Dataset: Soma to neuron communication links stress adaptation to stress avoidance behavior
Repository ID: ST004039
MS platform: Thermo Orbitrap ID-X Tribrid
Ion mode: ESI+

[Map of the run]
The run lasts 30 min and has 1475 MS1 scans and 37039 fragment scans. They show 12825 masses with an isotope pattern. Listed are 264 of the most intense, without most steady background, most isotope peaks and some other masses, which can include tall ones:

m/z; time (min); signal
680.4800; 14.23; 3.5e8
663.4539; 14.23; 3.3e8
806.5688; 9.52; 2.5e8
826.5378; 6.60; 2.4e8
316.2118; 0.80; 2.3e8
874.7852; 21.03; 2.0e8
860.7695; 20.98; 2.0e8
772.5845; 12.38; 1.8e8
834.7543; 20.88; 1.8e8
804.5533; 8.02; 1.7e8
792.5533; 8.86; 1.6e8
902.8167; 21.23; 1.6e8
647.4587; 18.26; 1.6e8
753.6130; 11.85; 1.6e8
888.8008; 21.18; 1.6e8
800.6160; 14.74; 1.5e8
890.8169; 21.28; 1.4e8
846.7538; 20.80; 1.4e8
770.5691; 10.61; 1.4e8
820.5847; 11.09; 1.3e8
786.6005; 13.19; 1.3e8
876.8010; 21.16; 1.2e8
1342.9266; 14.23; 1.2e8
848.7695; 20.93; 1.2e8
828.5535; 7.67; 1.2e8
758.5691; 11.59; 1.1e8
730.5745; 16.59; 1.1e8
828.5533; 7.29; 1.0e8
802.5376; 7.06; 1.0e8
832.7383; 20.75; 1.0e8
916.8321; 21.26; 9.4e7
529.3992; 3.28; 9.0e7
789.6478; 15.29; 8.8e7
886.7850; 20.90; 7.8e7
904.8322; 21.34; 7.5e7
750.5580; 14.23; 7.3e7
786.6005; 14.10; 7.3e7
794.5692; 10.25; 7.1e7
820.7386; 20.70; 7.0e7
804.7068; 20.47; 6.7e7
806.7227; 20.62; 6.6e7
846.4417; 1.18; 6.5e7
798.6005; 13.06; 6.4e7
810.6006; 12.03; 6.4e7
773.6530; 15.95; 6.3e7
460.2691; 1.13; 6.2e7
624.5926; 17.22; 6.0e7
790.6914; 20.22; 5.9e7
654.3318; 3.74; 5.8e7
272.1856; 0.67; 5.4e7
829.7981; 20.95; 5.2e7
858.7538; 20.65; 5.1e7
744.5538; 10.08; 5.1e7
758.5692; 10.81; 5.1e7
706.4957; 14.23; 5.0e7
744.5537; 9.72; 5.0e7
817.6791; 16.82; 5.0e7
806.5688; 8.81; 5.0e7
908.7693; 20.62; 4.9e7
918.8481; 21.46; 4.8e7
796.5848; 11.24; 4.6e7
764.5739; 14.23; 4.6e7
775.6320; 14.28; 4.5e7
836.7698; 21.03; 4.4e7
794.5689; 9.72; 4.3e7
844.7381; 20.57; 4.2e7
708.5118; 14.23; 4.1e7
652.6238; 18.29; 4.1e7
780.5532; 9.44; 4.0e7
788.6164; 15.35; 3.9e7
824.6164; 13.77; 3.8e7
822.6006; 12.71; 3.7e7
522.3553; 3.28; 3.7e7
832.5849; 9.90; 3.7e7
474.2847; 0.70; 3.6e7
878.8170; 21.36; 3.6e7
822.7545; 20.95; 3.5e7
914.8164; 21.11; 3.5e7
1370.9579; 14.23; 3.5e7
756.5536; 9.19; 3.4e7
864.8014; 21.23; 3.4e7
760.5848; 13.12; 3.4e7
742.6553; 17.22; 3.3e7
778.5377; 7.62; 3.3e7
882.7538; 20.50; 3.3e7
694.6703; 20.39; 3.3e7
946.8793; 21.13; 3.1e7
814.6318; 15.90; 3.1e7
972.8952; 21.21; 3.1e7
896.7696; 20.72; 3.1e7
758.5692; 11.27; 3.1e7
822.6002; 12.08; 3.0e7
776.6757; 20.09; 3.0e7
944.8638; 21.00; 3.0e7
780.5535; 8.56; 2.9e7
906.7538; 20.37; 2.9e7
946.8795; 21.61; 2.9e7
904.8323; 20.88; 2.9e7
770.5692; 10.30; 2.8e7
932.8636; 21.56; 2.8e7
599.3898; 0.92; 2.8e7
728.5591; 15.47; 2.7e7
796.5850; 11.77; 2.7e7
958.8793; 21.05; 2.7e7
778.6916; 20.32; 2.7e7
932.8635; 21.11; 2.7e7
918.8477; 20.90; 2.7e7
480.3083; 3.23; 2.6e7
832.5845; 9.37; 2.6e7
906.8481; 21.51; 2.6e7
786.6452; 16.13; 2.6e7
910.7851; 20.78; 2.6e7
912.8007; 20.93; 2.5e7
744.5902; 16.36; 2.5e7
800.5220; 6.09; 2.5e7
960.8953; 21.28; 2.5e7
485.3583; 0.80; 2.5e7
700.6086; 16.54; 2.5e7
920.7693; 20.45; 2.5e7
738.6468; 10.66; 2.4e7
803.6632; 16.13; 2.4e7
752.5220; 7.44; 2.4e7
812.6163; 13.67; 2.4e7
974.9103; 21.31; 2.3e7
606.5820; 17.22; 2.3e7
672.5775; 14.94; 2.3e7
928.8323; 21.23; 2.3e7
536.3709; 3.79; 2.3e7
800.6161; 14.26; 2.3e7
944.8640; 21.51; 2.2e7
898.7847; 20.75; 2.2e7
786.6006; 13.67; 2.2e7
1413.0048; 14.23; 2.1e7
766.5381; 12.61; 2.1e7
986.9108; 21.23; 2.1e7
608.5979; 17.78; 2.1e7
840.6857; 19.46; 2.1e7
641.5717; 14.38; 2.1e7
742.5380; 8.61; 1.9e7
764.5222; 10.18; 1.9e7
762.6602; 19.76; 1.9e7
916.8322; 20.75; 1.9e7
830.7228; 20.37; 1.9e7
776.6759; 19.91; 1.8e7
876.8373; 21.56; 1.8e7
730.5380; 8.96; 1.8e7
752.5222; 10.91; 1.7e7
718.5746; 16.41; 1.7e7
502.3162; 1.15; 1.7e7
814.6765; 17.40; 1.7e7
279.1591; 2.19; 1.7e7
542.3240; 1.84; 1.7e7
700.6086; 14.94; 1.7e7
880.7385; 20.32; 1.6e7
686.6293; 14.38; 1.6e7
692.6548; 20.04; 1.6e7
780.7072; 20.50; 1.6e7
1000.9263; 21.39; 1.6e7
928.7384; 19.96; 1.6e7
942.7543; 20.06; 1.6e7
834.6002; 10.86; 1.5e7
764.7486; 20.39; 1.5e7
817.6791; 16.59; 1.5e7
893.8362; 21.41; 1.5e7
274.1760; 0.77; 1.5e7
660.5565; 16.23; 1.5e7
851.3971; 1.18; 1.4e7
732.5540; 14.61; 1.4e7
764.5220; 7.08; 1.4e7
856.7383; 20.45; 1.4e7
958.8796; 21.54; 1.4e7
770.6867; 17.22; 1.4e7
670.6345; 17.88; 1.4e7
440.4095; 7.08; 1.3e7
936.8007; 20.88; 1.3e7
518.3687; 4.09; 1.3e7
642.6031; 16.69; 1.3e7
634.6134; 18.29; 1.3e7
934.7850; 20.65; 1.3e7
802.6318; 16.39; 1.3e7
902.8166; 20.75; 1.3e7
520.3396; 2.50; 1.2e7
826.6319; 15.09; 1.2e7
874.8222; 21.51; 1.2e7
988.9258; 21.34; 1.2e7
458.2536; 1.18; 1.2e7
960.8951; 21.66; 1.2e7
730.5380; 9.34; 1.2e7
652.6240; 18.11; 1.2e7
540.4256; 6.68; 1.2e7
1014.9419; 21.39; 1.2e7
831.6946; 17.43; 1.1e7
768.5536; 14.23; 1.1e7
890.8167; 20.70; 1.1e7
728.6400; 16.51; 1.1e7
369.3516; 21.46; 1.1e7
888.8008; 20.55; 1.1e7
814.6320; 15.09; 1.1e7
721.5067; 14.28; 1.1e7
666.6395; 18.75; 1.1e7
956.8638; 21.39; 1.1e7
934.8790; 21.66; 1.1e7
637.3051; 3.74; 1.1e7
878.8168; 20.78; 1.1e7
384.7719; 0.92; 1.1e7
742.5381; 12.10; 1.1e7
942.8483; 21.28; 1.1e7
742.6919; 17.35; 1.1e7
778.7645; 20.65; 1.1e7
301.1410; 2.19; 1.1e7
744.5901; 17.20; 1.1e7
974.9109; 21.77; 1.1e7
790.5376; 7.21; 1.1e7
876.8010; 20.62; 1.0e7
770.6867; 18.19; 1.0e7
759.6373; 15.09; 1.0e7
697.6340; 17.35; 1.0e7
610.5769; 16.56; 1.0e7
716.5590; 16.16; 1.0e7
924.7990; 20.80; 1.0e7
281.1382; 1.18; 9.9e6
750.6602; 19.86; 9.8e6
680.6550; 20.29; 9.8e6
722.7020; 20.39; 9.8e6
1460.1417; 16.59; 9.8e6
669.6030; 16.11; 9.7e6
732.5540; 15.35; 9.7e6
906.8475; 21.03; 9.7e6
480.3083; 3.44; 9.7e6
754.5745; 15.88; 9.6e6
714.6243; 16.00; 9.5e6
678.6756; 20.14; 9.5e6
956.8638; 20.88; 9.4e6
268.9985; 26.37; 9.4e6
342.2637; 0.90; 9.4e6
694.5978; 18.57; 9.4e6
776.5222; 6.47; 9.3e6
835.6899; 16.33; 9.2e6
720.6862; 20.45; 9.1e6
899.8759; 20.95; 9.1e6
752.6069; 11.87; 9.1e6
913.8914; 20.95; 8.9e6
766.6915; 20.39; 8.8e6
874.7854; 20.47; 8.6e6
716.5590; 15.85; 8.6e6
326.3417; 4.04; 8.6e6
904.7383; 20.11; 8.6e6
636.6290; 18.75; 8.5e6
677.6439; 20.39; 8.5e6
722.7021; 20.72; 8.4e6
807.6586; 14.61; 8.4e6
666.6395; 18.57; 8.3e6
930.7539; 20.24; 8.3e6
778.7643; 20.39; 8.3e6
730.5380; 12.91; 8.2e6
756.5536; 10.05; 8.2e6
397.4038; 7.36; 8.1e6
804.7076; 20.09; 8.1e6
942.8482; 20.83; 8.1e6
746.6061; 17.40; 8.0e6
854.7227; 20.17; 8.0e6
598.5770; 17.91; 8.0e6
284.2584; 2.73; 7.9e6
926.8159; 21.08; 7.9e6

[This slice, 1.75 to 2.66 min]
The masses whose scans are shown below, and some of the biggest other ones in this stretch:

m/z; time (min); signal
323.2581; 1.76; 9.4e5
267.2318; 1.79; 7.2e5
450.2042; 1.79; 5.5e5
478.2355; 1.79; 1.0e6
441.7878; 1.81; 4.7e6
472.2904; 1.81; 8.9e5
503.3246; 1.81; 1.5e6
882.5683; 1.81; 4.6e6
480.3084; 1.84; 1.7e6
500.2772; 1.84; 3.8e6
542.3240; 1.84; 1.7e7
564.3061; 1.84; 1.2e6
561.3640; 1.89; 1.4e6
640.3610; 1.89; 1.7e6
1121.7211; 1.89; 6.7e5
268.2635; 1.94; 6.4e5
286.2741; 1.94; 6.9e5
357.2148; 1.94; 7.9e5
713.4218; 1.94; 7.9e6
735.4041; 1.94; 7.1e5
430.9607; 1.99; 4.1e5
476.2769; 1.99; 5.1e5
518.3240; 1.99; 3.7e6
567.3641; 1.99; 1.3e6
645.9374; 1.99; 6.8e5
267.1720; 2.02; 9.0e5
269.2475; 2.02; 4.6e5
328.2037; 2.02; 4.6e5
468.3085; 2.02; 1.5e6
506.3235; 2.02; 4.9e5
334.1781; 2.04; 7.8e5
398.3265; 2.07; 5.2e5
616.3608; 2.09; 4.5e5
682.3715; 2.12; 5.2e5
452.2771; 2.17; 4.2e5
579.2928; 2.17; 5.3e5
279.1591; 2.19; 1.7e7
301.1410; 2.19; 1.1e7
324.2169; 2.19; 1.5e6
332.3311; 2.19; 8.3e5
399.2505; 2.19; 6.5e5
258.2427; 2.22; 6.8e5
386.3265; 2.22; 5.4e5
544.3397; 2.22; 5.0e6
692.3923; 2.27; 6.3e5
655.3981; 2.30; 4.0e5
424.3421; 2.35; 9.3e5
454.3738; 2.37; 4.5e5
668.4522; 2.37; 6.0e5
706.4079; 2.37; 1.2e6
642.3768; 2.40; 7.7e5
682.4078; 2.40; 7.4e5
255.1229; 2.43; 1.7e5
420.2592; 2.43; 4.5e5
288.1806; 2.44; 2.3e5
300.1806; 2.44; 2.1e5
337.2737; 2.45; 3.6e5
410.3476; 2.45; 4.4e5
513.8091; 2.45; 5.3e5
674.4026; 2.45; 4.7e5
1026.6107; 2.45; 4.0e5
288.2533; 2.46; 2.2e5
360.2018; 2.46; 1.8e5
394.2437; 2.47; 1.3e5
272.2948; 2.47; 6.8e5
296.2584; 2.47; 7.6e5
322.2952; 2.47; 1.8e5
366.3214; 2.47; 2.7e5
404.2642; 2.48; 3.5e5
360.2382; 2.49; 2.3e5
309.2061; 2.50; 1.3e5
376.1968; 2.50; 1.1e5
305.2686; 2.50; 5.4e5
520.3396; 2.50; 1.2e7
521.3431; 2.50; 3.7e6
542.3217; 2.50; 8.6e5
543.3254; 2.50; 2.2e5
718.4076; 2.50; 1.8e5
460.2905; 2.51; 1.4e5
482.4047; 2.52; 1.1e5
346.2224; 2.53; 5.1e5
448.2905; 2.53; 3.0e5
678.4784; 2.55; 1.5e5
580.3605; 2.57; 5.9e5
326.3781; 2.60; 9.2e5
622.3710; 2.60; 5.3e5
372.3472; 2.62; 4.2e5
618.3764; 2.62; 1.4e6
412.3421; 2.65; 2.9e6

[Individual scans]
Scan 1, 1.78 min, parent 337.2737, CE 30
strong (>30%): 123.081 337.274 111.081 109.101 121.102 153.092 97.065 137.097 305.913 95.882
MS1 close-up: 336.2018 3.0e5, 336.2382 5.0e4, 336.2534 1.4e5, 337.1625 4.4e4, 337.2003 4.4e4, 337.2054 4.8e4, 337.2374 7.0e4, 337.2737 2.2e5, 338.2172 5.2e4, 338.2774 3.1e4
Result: Composition C21H37O3+; not identified further.
Assigned peaks:
- 97.065 C6H9O+
- 109.101 C8H13+
- 111.081 C7H11O+
- 121.102 C9H13+
- 123.081 C8H11O+
- 337.274 C21H37O3+ precursor

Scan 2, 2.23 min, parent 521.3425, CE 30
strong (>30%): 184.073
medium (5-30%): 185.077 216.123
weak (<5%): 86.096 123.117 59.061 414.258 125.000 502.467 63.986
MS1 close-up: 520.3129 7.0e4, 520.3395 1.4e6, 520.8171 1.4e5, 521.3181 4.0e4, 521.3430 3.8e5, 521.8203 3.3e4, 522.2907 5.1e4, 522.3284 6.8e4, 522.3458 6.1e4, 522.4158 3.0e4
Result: Probably LPC 18:2, C26H50NO7P, as [M+H]+. The selected precursor is its M+1 isotope peak.

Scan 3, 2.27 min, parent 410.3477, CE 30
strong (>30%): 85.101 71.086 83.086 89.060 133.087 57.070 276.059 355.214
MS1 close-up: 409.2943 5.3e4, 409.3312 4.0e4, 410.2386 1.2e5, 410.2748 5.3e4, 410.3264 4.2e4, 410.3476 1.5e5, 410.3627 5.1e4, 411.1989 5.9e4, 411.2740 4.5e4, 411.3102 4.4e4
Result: C21H48NO6+; most likely C21H44O6 as [M+NH4]+. No structure assigned. Likely class: Organooxygen compounds.
Candidates for C21H44O6 [M+NH4]+, with the chance of each:
- CCCCCCCCCCOCC(C)OCCOCCOCCOCCO (in silico) 9%
- CCCCCCCCCCOCCCOCCOCCOCCOCCO (in silico) 5%
- something else 86%
Assigned peaks:
- 57.070 C4H9+
- 71.086 C5H11+
- 83.086 C6H11+
- 85.101 C6H13+

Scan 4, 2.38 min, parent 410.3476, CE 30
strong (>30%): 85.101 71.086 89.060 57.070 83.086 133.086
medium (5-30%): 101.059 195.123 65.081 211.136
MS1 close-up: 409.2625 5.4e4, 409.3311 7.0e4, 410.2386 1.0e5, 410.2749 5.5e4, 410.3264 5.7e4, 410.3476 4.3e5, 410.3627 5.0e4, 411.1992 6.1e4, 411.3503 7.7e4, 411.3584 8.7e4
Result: C21H48NO6+; most likely C21H44O6 as [M+NH4]+. No structure assigned. Likely class: Organooxygen compounds.
Candidates for C21H44O6 [M+NH4]+, with the chance of each:
- CCCCCCCCCCOCC(C)OCCOCCOCCOCCO (in silico) 9%
- CCCCCCCCCCOCCCOCCOCCOCCOCCO (in silico) 5%
- something else 86%
Assigned peaks:
- 57.070 C4H9+
- 71.086 C5H11+
- 83.086 C6H11+
- 85.101 C6H13+
- 101.059 C5H9O2+
- 195.123 C8H19O5+

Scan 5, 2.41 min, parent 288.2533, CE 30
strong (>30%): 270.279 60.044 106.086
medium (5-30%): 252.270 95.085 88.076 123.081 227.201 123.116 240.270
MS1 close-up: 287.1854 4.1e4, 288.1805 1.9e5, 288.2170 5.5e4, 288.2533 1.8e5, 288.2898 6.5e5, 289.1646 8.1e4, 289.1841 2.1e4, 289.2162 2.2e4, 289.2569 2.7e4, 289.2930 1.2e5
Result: Composition C16H34NO3+; not identified further. Likely class: Fatty Acyls. The spectrum may be mixed.
Assigned peaks:
- 60.044 C2H6NO+
- 88.076 C4H10NO+
- 95.085 C7H11+
- 106.086 C4H12NO2+ loss of C12H22O
- 123.081 C8H11O+
- 123.116 C9H15+
- 227.201 C14H27O2+ loss of C2H7NO

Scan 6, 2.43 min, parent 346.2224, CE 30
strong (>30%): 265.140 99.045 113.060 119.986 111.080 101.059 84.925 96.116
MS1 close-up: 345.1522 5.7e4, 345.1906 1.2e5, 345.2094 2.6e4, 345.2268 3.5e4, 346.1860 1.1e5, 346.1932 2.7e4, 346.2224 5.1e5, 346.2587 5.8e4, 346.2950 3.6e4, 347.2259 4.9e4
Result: Best ion formula, uncertain: C17H32NO6+. This scan alone may not settle the call.
Assigned peaks:
- 99.045 C5H7O2+
- 101.059 C5H9O2+
- 111.080 C7H11O+
- 113.060 C6H9O2+

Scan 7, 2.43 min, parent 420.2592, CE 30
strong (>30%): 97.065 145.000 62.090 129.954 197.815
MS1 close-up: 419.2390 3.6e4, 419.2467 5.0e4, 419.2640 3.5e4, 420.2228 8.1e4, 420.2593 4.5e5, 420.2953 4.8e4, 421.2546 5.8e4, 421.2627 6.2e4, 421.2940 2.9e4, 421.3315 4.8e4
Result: Best ion formula, uncertain: C20H38NO8+. This scan alone may not settle the call. Much of the strong signal is not assigned to this ion.

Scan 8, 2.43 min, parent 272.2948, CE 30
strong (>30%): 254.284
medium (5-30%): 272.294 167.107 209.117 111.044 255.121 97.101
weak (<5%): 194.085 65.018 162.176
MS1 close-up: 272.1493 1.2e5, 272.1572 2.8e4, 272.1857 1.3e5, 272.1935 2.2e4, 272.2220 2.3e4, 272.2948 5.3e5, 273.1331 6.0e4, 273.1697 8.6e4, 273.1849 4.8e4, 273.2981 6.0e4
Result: C17H38NO+; most likely C17H37NO as [M+H]+. No structure assigned.
Assigned peaks:
- 97.101 C7H13+
- 254.284 C17H36N+ loss of H2O
- 272.294 C17H38NO+ precursor

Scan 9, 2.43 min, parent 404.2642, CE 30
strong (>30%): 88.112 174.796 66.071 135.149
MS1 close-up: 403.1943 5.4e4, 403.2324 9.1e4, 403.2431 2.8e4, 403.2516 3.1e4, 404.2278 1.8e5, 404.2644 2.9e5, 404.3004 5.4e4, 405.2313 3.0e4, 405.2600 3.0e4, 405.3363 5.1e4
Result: Best ion formula, uncertain: C20H38NO7+. This scan alone may not settle the call. Much of the strong signal is not assigned to this ion.

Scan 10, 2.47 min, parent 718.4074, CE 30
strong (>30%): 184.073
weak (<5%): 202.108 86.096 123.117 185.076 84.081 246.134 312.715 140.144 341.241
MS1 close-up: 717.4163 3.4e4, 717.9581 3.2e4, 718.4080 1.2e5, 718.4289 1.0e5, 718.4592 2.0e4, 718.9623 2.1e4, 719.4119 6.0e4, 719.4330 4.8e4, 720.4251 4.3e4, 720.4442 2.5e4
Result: Formula: undetermined. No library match. The spectrum may be mixed.

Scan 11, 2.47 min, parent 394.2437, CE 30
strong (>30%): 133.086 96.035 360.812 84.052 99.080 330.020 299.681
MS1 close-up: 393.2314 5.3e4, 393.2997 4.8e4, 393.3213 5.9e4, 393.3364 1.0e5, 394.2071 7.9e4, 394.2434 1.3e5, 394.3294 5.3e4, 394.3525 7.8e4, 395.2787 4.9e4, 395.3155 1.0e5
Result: Best ion formula, uncertain: C18H36NO8+. This ion alone may not settle the call. The spectrum may be mixed.

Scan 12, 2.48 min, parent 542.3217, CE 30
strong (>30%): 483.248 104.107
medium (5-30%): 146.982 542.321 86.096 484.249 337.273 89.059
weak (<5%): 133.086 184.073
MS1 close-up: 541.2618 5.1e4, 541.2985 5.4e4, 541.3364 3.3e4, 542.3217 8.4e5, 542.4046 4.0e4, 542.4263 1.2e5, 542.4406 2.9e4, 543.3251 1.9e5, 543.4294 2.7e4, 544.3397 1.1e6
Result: C26H50NNaO7P+; most likely C26H50NO7P as [M+Na]+. No structure assigned. Likely class: Glycerophospholipids.
Assigned peaks:
- 86.096 C5H12N+
- 104.107 C5H14NO+
- 146.982 C2H5NaO4P+
- 337.273 C21H37O3+
- 483.248 C23H41NaO7P+ loss of C3H9N
- 542.321 C26H50NNaO7P+ precursor

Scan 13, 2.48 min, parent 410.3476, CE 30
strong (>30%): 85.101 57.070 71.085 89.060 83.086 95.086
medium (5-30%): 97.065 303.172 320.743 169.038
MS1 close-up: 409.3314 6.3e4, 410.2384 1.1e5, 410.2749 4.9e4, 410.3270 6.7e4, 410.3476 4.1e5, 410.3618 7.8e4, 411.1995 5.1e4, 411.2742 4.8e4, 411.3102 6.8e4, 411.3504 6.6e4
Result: C21H48NO6+; most likely C21H44O6 as [M+NH4]+. No structure assigned. Likely class: Organooxygen compounds.
Candidates for C21H44O6 [M+NH4]+, with the chance of each:
- CCCCCCCCCCOCC(C)OCCOCCOCCOCCO (in silico) 9%
- CCCCCCCCCCOCCCOCCOCCOCCOCCO (in silico) 5%
- something else 86%
Assigned peaks:
- 57.070 C4H9+
- 71.085 C5H11+
- 83.086 C6H11+
- 85.101 C6H13+
- 95.086 C7H11+
- 97.065 C6H9O+

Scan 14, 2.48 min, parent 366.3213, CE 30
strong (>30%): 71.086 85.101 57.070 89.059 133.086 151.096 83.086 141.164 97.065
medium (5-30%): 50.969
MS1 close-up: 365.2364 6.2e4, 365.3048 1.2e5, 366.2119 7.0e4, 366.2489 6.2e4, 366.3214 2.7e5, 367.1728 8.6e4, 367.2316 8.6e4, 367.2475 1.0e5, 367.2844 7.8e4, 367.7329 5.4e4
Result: C19H44NO5+; most likely C19H40O5 as [M+NH4]+. No structure assigned. Likely class: Organooxygen compounds.
Candidates for C19H40O5 [M+NH4]+, with the chance of each:
- 2-[2-[2-(2-undecoxyethoxy)ethoxy]ethoxy]ethanol, CCCCCCCCCCCOCCOCCOCCOCCO 11%
- CCCCCCCCCCOCC(C)OCCOCCOCCO (in silico) 6%
- 2-[2-[2-[2-(3-methyldecoxy)ethoxy]ethoxy]ethoxy]ethanol, CCCCCCCC(C)CCOCCOCCOCCOCCO 5%
- 2-[2-[2-[2-(4-methyldecoxy)ethoxy]ethoxy]ethoxy]ethanol, CCCCCCC(C)CCCOCCOCCOCCOCCO 4%
- something else 74%
Assigned peaks:
- 57.070 C4H9+
- 71.086 C5H11+
- 83.086 C6H11+
- 85.101 C6H13+
- 97.065 C6H9O+
- 141.164 C10H21+
- 151.096 C6H15O4+

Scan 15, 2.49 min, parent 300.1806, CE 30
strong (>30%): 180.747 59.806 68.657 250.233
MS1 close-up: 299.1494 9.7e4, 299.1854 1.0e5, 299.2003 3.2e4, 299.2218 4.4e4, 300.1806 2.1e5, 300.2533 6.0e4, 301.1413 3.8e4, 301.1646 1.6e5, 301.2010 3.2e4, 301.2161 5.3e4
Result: Best ion formula, uncertain: C15H26NO5+. This scan alone may not settle the call. Much of the strong signal is not assigned to this ion.

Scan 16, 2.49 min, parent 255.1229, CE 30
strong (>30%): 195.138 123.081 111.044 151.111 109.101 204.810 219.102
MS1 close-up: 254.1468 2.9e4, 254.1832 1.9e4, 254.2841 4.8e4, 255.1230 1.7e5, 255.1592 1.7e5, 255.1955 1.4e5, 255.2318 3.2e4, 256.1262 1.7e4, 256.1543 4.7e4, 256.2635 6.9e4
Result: Best ion formula, uncertain: C13H19O5+. This scan alone may not settle the call. The spectrum may be mixed.
Assigned peaks:
- 109.101 C8H13+ loss of C5H6O5
- 111.044 C6H7O2+ loss of C7H12O3
- 123.081 C8H11O+ loss of C5H8O4
- 151.111 C10H15O+ loss of C3H4O4

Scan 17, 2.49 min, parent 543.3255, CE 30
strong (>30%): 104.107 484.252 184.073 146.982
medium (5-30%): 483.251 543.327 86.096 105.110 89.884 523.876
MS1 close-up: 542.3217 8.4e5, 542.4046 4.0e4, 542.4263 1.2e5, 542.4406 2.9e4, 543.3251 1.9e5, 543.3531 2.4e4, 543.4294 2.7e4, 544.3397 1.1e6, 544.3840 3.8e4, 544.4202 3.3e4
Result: Probably LPC 18:2, C26H50NO7P, as [M+Na]+. The selected precursor is its M+1 isotope peak.

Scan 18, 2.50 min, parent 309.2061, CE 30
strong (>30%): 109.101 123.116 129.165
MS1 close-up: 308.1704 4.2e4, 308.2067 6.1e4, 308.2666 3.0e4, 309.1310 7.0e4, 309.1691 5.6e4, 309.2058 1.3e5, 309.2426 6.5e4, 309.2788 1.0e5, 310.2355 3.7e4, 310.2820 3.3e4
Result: Best ion formula, uncertain: C18H29O4+. The spectrum may be mixed.
Candidates for C18H28O4 [M+H]+, with the chance of each:
- 4-hydroxy-6-(4-methyl-2-oxododecyl)pyran-2-one, CCCCCCCCC(C)CC(=O)Cc1cc(O)cc(=O)o1 26%
- 4-hydroxy-6-(2-oxotridecyl)pyran-2-one, CCCCCCCCCCCC(=O)Cc1cc(O)cc(=O)o1 20%
- CC(C)=CCCC(C)=CCCC(C)=CCOC(=O)CC(=O)O 7%
- something else 47%
Assigned peaks:
- 109.101 C8H13+
- 123.116 C9H15+ loss of C9H14O4

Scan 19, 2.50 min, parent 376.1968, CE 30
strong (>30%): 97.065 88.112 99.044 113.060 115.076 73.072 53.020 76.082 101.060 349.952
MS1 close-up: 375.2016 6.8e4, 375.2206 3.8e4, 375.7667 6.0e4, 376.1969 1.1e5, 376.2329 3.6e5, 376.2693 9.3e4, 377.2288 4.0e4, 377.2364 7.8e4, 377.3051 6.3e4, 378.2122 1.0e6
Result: Best ion formula, uncertain: C17H30NO8+. The spectrum may be mixed.
Assigned peaks:
- 97.065 C6H9O+
- 99.044 C5H7O2+
- 101.060 C5H9O2+
- 113.060 C6H9O2+
- 115.076 C6H11O2+

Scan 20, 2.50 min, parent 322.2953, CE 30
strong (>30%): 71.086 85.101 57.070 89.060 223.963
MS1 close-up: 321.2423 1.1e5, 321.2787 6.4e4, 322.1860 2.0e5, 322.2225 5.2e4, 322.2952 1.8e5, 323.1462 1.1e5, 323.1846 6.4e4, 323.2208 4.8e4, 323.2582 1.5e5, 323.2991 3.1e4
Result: C17H40NO4+; most likely C17H36O4 as [M+NH4]+. No structure assigned. Likely class: Organooxygen compounds. The spectrum may be mixed.
Candidates for C17H36O4 [M+NH4]+, with the chance of each:
- 2-[2-(2-undecoxyethoxy)ethoxy]ethanol, CCCCCCCCCCCOCCOCCOCCO 28%
- 2-[2-[2-(8-methyldecoxy)ethoxy]ethoxy]ethanol, CCC(C)CCCCCCCOCCOCCOCCO 12%
- 2-[2-[2-(4-methyldecoxy)ethoxy]ethoxy]ethanol, CCCCCCC(C)CCCOCCOCCOCCO 4%
- 2-[2-[2-(9-methyldecoxy)ethoxy]ethoxy]ethanol, CC(C)CCCCCCCCOCCOCCOCCO 4%
- something else 52%
Assigned peaks:
- 57.070 C4H9+
- 71.086 C5H11+
- 85.101 C6H13+

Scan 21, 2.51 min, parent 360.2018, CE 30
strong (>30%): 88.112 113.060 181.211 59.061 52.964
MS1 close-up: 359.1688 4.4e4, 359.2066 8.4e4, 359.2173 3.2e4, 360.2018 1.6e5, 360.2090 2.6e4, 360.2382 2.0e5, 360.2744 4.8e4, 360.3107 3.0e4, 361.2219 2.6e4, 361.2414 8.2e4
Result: Best ion formula, uncertain: C17H30NO7+. This scan alone may not settle the call. Much of the strong signal is not assigned to this ion. The spectrum may be mixed.

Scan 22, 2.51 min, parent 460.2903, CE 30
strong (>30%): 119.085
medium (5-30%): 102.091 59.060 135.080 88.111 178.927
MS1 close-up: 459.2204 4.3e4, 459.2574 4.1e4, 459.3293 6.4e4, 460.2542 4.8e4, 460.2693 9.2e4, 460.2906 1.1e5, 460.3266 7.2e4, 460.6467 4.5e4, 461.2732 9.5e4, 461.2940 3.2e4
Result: Fragments with one fitting formula: 135.080 C9H11O+, 119.085 C9H11+, 102.091 C5H12NO+, 59.060 C2H7N2+. Formula: undetermined. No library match. The spectrum may be mixed.

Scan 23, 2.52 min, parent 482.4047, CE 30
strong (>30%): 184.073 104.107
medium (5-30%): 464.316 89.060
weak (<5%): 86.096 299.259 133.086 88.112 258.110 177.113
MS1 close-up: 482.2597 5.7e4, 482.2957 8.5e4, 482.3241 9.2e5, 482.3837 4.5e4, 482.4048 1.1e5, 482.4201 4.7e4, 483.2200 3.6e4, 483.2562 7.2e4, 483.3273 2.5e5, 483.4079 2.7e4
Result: Fragments with one fitting formula: 104.107 C5H14NO+, 89.060 C4H9O2+. Commonly read as 104.107 (choline), though other structures fit. Formula: undetermined. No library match. The spectrum may be mixed.

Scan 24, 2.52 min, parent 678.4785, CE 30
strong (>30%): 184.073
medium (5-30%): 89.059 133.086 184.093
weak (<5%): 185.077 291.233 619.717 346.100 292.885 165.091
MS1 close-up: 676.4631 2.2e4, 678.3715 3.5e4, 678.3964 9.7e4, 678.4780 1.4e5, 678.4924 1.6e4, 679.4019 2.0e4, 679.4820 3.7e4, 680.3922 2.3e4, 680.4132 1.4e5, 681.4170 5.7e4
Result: Fragments with one fitting formula: 133.086 C6H13O3+, 89.059 C4H9O2+. Formula: undetermined. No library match. The spectrum may be mixed.

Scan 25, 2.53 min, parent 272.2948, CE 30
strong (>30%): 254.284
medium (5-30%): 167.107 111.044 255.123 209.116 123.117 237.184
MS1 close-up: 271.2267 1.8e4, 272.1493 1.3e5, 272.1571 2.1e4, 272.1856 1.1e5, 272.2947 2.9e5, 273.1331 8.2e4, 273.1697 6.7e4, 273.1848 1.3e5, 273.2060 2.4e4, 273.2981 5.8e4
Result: C17H38NO+; most likely C17H37NO as [M+H]+. No structure assigned.
Assigned peaks:
- 123.117 C9H15+
- 254.284 C17H36N+ loss of H2O

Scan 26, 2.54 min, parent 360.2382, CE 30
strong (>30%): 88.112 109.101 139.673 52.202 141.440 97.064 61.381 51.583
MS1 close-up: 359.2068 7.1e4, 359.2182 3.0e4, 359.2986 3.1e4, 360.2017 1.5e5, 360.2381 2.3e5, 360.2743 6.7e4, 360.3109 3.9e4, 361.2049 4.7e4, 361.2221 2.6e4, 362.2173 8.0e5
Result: Best ion formula, uncertain: C18H34NO6+. This scan alone may not settle the call. Much of the strong signal is not assigned to this ion. The spectrum may be mixed.

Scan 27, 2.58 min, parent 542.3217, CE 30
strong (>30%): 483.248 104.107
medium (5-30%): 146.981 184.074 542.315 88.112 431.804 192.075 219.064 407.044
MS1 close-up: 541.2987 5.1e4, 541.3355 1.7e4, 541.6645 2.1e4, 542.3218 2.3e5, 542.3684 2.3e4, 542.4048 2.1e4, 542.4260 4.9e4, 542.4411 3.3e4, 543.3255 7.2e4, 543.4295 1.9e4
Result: C26H50NNaO7P+; most likely C26H50NO7P as [M+Na]+. No structure assigned. Likely class: Glycerophospholipids.
Assigned peaks:
- 88.112 C5H14N+
- 104.107 C5H14NO+
- 146.981 C2H5NaO4P+
- 219.064 C12H11O4+
- 483.248 C23H41NaO7P+ loss of C3H9N
- 542.315 C26H50NNaO7P+ precursor

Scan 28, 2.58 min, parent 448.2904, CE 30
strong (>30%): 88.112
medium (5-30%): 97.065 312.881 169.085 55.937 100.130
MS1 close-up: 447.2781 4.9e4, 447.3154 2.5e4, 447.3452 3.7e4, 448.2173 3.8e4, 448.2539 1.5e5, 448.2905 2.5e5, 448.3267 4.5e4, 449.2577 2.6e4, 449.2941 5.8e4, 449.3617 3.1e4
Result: Fragments with one fitting formula: 97.065 C6H9O+, 88.112 C5H14N+. Formula: undetermined. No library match.

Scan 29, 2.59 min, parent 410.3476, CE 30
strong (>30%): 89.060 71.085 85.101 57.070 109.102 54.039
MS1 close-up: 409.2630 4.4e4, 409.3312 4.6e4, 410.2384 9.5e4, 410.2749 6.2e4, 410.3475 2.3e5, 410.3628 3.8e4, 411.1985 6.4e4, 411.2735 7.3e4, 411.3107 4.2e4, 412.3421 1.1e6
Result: C21H48NO6+; most likely C21H44O6 as [M+NH4]+. No structure assigned. Likely class: Organooxygen compounds. The spectrum may be mixed.
Candidates for C21H44O6 [M+NH4]+, with the chance of each:
- 2-[2-[2-[2-(2-undecoxyethoxy)ethoxy]ethoxy]ethoxy]ethanol, CCCCCCCCCCCOCCOCCOCCOCCOCCO 30%
- CCC(C)CCCCCCCOCCOCCOCCOCCOCCO 5%
- something else 65%
Assigned peaks:
- 57.070 C4H9+
- 71.085 C5H11+
- 85.101 C6H13+
- 109.102 C8H13+

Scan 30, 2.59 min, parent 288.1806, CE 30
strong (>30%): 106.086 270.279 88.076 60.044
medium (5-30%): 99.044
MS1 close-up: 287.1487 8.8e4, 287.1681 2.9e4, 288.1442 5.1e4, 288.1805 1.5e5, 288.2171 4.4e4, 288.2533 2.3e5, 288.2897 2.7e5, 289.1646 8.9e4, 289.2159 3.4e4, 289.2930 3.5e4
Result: Best ion formula, uncertain: C14H26NO5+. The spectrum may be mixed.
Assigned peaks:
- 60.044 C2H6NO+
- 88.076 C4H10NO+
- 99.044 C5H7O2+ loss of C9H19NO3
- 106.086 C4H12NO2+ loss of C10H14O3

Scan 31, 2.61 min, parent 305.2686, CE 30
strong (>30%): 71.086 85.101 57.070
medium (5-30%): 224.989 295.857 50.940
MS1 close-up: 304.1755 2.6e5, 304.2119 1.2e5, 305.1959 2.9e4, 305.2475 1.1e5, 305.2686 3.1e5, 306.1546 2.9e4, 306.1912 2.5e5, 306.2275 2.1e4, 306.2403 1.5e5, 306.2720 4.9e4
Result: Appears at about the same time as scan 20, and together they fit one molecule, C17H36O4, as [M+NH4]+ there and [M+H]+ here. So this ion is probably C17H37O4+.
Candidates for C17H36O4 [M+H]+, with the chance of each:
- 2-[2-(2-undecoxyethoxy)ethoxy]ethanol, CCCCCCCCCCCOCCOCCOCCO 12%
- 2-[2-[2-(8-methyldecoxy)ethoxy]ethoxy]ethanol, CCC(C)CCCCCCCOCCOCCOCCO 7%
- something else 81%
Assigned peaks:
- 57.070 C4H9+
- 71.086 C5H11+
- 85.101 C6H13+

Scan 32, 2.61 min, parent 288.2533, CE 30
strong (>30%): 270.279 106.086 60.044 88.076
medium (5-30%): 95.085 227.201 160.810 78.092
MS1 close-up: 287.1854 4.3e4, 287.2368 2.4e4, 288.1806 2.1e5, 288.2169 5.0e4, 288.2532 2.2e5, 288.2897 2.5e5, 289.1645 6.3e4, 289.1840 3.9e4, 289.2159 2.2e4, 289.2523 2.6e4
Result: Composition C16H34NO3+; not identified further. Likely class: Fatty Acyls. The spectrum may be mixed.
Assigned peaks:
- 60.044 C2H6NO+
- 88.076 C4H10NO+
- 95.085 C7H11+
- 106.086 C4H12NO2+ loss of C12H22O
- 227.201 C14H27O2+ loss of C2H7NO

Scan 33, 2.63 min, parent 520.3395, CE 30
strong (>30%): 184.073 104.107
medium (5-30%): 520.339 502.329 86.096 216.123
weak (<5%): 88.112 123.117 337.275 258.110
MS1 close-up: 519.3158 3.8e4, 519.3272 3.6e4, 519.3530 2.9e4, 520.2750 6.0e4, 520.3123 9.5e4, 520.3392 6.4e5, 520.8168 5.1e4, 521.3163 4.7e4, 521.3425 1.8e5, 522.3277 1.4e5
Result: Comes out with scan 12, and together they fit one molecule, C26H50NO7P, as [M+Na]+ there and [M+H]+ here. LPC 18:2, C26H50NO7P, [M+H]+; lysophosphatidylcholine by its class-specific fragments.
Assigned peaks:
- 86.096 C5H12N+
- 104.107 C5H14NO+
- 184.073 C5H15NO4P+
- 216.123 C10H18NO4+
- 502.329 C26H49NO6P+ loss of H2O
- 520.339 C26H51NO7P+ precursor

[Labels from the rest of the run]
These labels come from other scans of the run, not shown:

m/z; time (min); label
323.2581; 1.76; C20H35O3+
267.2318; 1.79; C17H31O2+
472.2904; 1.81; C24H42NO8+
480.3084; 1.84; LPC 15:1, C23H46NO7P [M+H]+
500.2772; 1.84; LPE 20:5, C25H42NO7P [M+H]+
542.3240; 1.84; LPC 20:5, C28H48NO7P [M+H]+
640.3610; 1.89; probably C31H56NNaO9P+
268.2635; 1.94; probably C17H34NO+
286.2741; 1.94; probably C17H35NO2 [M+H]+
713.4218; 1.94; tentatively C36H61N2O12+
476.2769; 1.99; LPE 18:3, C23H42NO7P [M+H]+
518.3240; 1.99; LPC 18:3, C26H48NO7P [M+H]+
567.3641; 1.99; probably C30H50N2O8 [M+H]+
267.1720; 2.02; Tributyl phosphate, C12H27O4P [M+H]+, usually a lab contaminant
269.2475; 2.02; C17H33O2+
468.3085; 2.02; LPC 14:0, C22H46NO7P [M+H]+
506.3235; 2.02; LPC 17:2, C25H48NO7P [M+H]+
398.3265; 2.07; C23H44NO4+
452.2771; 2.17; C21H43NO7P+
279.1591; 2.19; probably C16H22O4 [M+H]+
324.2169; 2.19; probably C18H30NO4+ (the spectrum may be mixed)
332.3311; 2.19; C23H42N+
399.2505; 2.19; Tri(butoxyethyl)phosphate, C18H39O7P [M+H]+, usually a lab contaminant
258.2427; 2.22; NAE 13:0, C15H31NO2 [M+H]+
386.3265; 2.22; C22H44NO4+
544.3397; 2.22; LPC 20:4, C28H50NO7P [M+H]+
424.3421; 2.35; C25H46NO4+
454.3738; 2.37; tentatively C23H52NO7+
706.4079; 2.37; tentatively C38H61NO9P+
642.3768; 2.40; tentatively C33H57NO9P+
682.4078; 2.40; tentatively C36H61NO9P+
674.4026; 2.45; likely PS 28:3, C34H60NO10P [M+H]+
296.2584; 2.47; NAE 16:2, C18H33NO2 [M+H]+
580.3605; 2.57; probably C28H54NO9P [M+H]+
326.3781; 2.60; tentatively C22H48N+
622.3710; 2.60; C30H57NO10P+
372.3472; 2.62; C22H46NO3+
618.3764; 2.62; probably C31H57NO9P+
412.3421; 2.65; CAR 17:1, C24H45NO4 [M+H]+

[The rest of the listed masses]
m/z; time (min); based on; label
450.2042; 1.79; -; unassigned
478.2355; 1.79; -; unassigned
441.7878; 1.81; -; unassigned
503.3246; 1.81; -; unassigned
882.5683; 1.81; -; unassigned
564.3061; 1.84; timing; probably [M+Na]+ of the molecule that gives 542.3240 (LPC 20:5)
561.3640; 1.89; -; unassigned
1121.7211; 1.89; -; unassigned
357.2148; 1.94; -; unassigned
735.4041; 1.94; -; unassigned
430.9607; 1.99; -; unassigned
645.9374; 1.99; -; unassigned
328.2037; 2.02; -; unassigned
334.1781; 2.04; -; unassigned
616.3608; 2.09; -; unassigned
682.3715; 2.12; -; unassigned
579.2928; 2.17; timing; probably [2M+Na]+ of the molecule that gives 279.1591 (C16H22O4)
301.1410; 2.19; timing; probably [M+Na]+ of the molecule that gives 279.1591 (C16H22O4)
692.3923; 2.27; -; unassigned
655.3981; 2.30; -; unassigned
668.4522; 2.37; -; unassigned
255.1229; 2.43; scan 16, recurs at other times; tentatively C13H19O5+ (the spectrum may be mixed) (perhaps background, or a peak's tail)
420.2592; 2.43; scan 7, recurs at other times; tentatively C20H38NO8+ (the spectrum may be mixed) (perhaps background, or a peak's tail)
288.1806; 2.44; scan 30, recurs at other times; tentatively C14H26NO5+ (the spectrum may be mixed) (perhaps background, or a peak's tail)
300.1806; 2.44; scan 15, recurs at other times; tentatively C15H26NO5+ (the spectrum may be mixed) (perhaps background, or a peak's tail)
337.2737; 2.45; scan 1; C21H37O3+
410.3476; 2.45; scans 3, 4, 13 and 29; probably C21H44O6 [M+NH4]+
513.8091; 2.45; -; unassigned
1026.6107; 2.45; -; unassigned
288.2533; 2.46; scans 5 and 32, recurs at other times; C16H34NO3+ (the spectrum may be mixed) (perhaps background, or a peak's tail)
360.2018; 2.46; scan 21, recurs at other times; tentatively C17H30NO7+ (the spectrum may be mixed) (perhaps background, or a peak's tail)
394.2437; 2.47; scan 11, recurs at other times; tentatively C18H36NO8+ (the spectrum may be mixed) (perhaps background, or a peak's tail)
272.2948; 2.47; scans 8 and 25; probably C17H37NO [M+H]+
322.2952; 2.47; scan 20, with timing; probably [M+NH4]+ of the molecule that gives 305.2686 (C17H36O4)
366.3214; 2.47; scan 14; probably C19H40O5 [M+NH4]+
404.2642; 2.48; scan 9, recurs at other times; tentatively C20H38NO7+ (the spectrum may be mixed) (perhaps background, or a peak's tail)
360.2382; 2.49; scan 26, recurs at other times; tentatively C18H34NO6+ (the spectrum may be mixed) (perhaps background, or a peak's tail)
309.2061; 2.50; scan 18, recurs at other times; tentatively C18H29O4+ (the spectrum may be mixed) (perhaps background, or a peak's tail)
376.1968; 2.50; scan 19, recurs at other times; tentatively C17H30NO8+ (the spectrum may be mixed) (perhaps background, or a peak's tail)
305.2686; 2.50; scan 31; probably C17H36O4 [M+H]+
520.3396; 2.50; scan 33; LPC 18:2, C26H50NO7P [M+H]+
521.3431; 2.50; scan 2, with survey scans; probably an isotope peak of 520.3396
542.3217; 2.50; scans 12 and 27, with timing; probably [M+Na]+ of the molecule that gives 520.3396 (LPC 18:2)
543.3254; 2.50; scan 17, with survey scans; probably an isotope peak of 542.3217
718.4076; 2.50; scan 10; unassigned
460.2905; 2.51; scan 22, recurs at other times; unassigned (perhaps background, or a peak's tail)
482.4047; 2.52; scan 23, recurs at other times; unassigned (perhaps background, or a peak's tail)
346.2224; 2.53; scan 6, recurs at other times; tentatively C17H32NO6+ (perhaps background, or a peak's tail)
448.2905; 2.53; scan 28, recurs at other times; unassigned (perhaps background, or a peak's tail)
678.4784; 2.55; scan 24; unassigned

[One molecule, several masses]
- At 1.84 min, 2 masses probably come from one molecule, LPC 20:5 (C28H48NO7P): 542.3240 [M+H]+ and 564.3061 [M+Na]+.
- At 2.19 min, 3 masses probably come from one molecule, C16H22O4: 279.1591 [M+H]+, 301.1410 [M+Na]+ and 579.2928 [2M+Na]+.
- At 2.50 min, 2 masses probably come from one molecule, LPC 18:2 (C26H50NO7P): 520.3396 [M+H]+ and 542.3217 [M+Na]+.
- At 2.50 min, 2 masses probably come from one molecule, C17H36O4: 305.2686 [M+H]+ and 322.2952 [M+NH4]+.